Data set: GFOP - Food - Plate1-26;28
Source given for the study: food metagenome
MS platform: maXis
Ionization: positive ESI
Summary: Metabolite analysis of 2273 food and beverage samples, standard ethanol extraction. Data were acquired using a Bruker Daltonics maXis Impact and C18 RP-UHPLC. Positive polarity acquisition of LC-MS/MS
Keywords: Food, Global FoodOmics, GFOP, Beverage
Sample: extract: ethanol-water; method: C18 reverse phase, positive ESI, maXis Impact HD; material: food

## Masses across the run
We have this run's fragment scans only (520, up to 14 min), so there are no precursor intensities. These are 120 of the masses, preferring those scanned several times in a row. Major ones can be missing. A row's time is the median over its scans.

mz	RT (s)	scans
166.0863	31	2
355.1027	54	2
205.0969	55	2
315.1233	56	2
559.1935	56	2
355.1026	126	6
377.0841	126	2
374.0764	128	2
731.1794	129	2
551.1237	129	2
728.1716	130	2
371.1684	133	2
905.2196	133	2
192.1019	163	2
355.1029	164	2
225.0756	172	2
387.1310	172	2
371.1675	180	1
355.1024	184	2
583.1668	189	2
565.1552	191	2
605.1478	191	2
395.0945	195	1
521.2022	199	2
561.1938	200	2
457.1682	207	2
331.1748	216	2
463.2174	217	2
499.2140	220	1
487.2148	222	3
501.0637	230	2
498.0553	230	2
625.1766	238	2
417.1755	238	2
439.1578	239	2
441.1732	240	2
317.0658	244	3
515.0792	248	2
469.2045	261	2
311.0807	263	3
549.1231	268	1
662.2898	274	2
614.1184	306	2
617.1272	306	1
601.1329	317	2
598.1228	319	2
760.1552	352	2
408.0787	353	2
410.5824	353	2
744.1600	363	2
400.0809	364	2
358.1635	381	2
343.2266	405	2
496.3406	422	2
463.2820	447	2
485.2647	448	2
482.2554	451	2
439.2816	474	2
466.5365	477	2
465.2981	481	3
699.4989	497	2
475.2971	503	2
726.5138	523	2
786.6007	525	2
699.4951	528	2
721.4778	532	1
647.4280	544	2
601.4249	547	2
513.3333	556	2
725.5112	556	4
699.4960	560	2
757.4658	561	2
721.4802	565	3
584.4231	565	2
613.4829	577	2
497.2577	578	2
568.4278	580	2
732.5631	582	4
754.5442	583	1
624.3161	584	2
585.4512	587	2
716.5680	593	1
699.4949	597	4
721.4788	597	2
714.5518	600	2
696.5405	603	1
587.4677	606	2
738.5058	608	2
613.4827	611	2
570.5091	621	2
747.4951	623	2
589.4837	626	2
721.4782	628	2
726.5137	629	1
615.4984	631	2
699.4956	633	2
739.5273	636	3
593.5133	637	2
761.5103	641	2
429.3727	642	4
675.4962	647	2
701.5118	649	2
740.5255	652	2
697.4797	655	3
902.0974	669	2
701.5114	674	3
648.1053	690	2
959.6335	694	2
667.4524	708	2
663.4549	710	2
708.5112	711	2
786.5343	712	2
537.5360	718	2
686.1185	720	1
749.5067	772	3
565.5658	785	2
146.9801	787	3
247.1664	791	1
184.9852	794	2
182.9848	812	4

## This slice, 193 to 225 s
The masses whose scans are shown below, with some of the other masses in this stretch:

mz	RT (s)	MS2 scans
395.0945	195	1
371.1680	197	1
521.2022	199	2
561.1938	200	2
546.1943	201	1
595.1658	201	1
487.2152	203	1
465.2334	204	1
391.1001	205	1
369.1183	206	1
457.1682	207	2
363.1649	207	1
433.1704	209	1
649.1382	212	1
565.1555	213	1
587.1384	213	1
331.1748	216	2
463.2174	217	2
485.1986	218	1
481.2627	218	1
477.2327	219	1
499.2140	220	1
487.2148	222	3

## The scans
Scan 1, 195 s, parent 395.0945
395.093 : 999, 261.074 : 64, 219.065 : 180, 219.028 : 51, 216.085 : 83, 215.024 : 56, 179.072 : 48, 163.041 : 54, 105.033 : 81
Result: Ion formula probably C16H20NaO10+.
Assigned peaks: 105.033 = C7H5O+; 219.065 = C12H11O4+; 261.074 = C12H14NaO5+; 395.093 = C16H20NaO10+ precursor
Structure candidates for C16H20O10 [M+Na]+, most likely first: O=C(OCC(O)COC1OC(C(=O)O)C(O)C(O)C1O)c1ccccc1, p=28%; none of these, p=72%

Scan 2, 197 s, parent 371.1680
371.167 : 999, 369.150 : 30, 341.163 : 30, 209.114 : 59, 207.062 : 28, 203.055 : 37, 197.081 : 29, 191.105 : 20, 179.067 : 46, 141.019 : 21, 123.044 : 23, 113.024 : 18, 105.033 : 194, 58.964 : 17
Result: Ion formula probably C16H28NaO8+. A better scan would help confirm this.
Assigned peaks: 105.033 = C7H5O+; 113.024 = C5H5O3+; 123.044 = C7H7O2+; 141.019 = C6H5O4+; 191.105 = C10H16NaO2+; 197.081 = C10H13O4+; 203.055 = C8H11O6+; 207.062 = C9H12NaO4+; 209.114 = C10H18NaO3+; 371.167 = C16H28NaO8+ precursor

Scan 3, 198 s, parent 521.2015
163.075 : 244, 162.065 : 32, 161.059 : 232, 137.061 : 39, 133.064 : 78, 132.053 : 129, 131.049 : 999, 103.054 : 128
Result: Composition C26H33O11+; not identified further.
Assigned peaks: 103.054 = C8H7+; 131.049 = C9H7O+; 133.064 = C9H9O+; 161.059 = C10H9O2+; 163.075 = C10H11O2+

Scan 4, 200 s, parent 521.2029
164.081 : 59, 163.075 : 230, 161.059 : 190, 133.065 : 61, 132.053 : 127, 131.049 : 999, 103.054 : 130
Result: Composition C26H33O11+; not identified further.
Assigned peaks: 103.054 = C8H7+; 131.049 = C9H7O+; 133.065 = C9H9O+; 163.075 = C10H11O2+

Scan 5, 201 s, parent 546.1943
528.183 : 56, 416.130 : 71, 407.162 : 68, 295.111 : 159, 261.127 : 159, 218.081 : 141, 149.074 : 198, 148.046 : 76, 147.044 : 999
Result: C23H36N3O8S2+; most likely C23H35N3O8S2 as [M+H]+. No structure assigned.
Assigned peaks: 147.044 = C9H7O2+; 149.074 = C5H13N2OS+; 218.081 = C12H12NO3+; 416.130 = C17H26N3O5S2+; 528.183 = C23H34N3O7S2+
Structure candidates for C23H35N3O8S2 [M+H]+, most likely first: CC(C)(CO)C(O)C(=O)NCCC(=O)NCCSC(=O)CC(SCC(N)C(=O)O)c1ccc(O)cc1 (in silico), p=13%; none of these, p=87%

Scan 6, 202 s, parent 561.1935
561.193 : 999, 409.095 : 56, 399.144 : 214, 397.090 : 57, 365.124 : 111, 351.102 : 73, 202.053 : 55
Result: Ion formula probably C26H34NaO12+.
Assigned peaks: 365.124 = C18H21O8+; 397.090 = C19H18NaO8+; 399.144 = C22H23O7+; 561.193 = C26H34NaO12+ precursor
Structure candidates for C26H34O12 [M+Na]+, most likely first: Diosbulbinoside F, COC(=O)C1CC(O)CC2C1=C(OC1OC(CO)C(O)C(O)C1O)CC1C(=O)OC(c3ccoc3)CC12C, p=13%; none of these, p=87%

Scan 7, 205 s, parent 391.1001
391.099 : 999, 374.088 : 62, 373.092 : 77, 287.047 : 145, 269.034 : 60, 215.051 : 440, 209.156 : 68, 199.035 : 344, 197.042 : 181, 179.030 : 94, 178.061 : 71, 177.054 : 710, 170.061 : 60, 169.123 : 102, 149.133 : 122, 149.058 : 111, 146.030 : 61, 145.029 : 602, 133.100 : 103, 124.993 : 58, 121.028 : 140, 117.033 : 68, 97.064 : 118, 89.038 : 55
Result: Composition C17H20NaO9+; not identified further. This ion alone may not settle the call.
Assigned peaks: 89.038 = C7H5+; 97.064 = C6H9O+; 117.033 = C8H5O+; 121.028 = C7H5O2+; 145.029 = C9H5O2+; 149.058 = C7H10NaO2+; 149.133 = C11H17+; 169.123 = C10H17O2+; 177.054 = C10H9O3+; 178.061 = C10H10O3+•; 197.042 = C7H10NaO5+; 391.099 = C17H20NaO9+ precursor

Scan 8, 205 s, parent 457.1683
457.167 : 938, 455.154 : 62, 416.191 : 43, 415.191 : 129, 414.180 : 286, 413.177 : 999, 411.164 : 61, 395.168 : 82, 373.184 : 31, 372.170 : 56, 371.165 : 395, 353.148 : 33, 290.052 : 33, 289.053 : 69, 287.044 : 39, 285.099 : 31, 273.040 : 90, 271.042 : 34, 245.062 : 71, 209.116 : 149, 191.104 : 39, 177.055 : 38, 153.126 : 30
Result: C19H30NaO11+; most likely C19H30O11 as [M+Na]+. No structure assigned. A better scan would help confirm this.
Assigned peaks: 289.053 = C9H14NaO9+; 395.168 = C18H28NaO8+; 413.177 = C18H30NaO9+; 457.167 = C19H30NaO11+ precursor

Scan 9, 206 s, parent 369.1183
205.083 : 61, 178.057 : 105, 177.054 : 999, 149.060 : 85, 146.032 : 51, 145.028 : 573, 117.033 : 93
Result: [M+H]+ of C17H20O9; best candidate, uncertain: 3-O-Feruloylquinic acid, COc1cc(C=CC(=O)OC2CC(O)(C(=O)O)CC(O)C2O)ccc1O. Likely class: Organooxygen compounds.
Assigned peaks: 117.033 = C8H5O+; 145.028 = C9H5O2+; 149.060 = C9H9O2+; 177.054 = C10H9O3+
Structure candidates for C17H20O9 [M+H]+, most likely first: 3-O-Feruloylquinic acid, COc1cc(C=CC(=O)OC2CC(O)(C(=O)O)CC(O)C2O)ccc1O, p=53%; COc1ccc(C=CC(=O)OC2CC(O)(C(=O)O)CC(O)C2O)cc1O, p=8%; 4-Feruloylquinic acid, COc1cc(C=CC(=O)OC2C(O)CC(O)(C(=O)O)CC2O)ccc1O, p=4%; none of these, p=35%

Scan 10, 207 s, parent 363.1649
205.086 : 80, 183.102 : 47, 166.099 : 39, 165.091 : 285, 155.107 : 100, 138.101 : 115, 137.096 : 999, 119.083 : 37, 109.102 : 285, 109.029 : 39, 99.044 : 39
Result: Composition C16H27O9+; not identified further.
Assigned peaks: 109.102 = C8H13+; 137.096 = C9H13O+; 155.107 = C9H15O2+; 165.091 = C10H13O2+; 183.102 = C10H15O3+

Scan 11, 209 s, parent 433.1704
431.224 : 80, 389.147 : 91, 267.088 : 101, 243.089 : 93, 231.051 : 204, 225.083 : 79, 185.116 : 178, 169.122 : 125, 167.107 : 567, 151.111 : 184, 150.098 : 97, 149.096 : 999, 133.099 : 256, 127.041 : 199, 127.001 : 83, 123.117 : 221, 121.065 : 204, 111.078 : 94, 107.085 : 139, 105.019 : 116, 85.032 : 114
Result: Ion formula probably C19H29O11+.
Assigned peaks: 105.019 = C3H5O4+; 107.085 = C8H11+; 121.065 = C8H9O+; 123.117 = C9H15+; 149.096 = C10H13O+; 151.111 = C10H15O+; 167.107 = C10H15O2+; 169.122 = C10H17O2+; 185.116 = C10H17O3+

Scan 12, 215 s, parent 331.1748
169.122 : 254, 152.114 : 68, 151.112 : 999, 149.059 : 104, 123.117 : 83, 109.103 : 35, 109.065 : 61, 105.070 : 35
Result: C16H27O7+; most likely C16H26O7 as [M+H]+. No structure assigned.
Assigned peaks: 109.065 = C7H9O+; 123.117 = C9H15+; 149.059 = C9H9O2+; 151.112 = C10H15O+; 169.122 = C10H17O2+
Structure candidates for C16H26O7 [M+H]+, most likely first: Schizonepetoside D, C=C(COC1OC(CO)C(O)C(O)C1O)C1CCC(C)CC1=O, p=10%; Picrocrocin, CC1=C(C=O)C(C)(C)CC(OC2OC(CO)C(O)C(O)C2O)C1, p=5%; none of these, p=85%

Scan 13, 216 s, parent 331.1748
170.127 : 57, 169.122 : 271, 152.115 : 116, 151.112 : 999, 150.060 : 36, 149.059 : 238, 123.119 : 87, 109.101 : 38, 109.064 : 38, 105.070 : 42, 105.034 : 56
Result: C16H27O7+; most likely C16H26O7 as [M+H]+. No structure assigned.
Assigned peaks: 105.034 = C7H5O+; 105.070 = C8H9+; 149.059 = C9H9O2+; 151.112 = C10H15O+; 169.122 = C10H17O2+
Structure candidates for C16H26O7 [M+H]+, most likely first: Schizonepetoside D, C=C(COC1OC(CO)C(O)C(O)C1O)C1CCC(C)CC1=O, p=10%; Picrocrocin, CC1=C(C=O)C(C)(C)CC(OC2OC(CO)C(O)C(O)C2O)C1, p=5%; none of these, p=85%

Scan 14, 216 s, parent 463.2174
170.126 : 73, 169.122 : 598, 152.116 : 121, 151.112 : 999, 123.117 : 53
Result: Composition C21H35O11+; not identified further.
Assigned peaks: 123.117 = C9H15+; 151.112 = C10H15O+; 169.122 = C10H17O2+

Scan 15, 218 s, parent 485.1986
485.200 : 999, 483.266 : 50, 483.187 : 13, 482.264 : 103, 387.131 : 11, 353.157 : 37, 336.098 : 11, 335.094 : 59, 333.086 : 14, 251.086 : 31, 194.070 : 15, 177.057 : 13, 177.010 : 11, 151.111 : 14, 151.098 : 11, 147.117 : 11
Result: Composition C21H34NaO11+; not identified further. This ion alone may not settle the call.

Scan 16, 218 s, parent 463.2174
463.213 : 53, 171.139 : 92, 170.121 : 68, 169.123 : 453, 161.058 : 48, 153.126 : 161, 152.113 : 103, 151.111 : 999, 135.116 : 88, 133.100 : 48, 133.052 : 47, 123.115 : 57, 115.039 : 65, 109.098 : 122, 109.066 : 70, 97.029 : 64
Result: By mass alone: 115.039 C5H7O3+, 97.029 C5H5O2+.

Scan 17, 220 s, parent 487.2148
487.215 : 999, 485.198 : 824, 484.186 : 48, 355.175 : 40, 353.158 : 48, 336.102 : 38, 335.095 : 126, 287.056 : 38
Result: Composition C21H36NaO11+; not identified further. A better scan would help confirm this.

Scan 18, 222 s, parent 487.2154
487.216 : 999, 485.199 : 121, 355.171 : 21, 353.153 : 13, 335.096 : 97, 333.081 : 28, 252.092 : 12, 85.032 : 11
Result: Composition C21H36NaO11+; not identified further. A better scan would help confirm this.

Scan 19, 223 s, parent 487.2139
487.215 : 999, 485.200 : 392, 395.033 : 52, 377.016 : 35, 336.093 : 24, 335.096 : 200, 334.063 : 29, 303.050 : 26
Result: Ion formula probably C21H36NaO11+.

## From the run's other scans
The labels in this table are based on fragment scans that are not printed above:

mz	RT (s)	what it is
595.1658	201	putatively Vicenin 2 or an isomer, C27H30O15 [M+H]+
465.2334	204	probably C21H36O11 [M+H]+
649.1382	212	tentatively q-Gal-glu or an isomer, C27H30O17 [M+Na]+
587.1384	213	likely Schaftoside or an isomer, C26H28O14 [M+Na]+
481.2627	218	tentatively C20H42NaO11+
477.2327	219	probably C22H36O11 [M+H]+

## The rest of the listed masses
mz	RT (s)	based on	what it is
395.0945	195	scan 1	tentatively C16H20NaO10+
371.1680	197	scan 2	tentatively C16H28NaO8+
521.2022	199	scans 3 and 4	C26H33O11+
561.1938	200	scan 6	tentatively C26H34NaO12+
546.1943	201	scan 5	probably C23H35N3O8S2 [M+H]+
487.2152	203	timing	probably [M+Na]+ of the molecule that gives 465.2334 (C21H36O11)
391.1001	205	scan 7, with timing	probably [M+Na]+ of the molecule that gives 369.1183 (tentatively 3-O-Feruloylquinic acid)
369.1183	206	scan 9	tentatively 3-O-Feruloylquinic acid, C17H20O9 [M+H]+
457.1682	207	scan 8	probably C19H30O11 [M+Na]+
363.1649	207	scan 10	C16H27O9+
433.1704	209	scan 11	tentatively C19H29O11+
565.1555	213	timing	probably [M+H]+ of the molecule that gives 587.1384 (likely Schaftoside or an isomer)
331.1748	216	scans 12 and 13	probably C16H26O7 [M+H]+
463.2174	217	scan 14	C21H35O11+
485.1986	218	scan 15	probably C21H34NaO11+
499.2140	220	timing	probably [M+Na]+ of the molecule that gives 477.2327 (C22H36O11)
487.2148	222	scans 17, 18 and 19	probably C21H36NaO11+

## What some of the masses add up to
- At 204 s, 2 masses probably come from one molecule, C21H36O11: 465.2334 [M+H]+ and 487.2152 [M+Na]+.
- At 206 s, 2 masses probably come from one molecule, tentatively 3-O-Feruloylquinic acid (C17H20O9): 369.1183 [M+H]+ and 391.1001 [M+Na]+.
- At 213 s, 2 masses probably come from one molecule, likely Schaftoside or an isomer (C26H28O14): 587.1384 [M+Na]+ and 565.1555 [M+H]+.
- At 219 s, 2 masses probably come from one molecule, C22H36O11: 477.2327 [M+H]+ and 499.2140 [M+Na]+.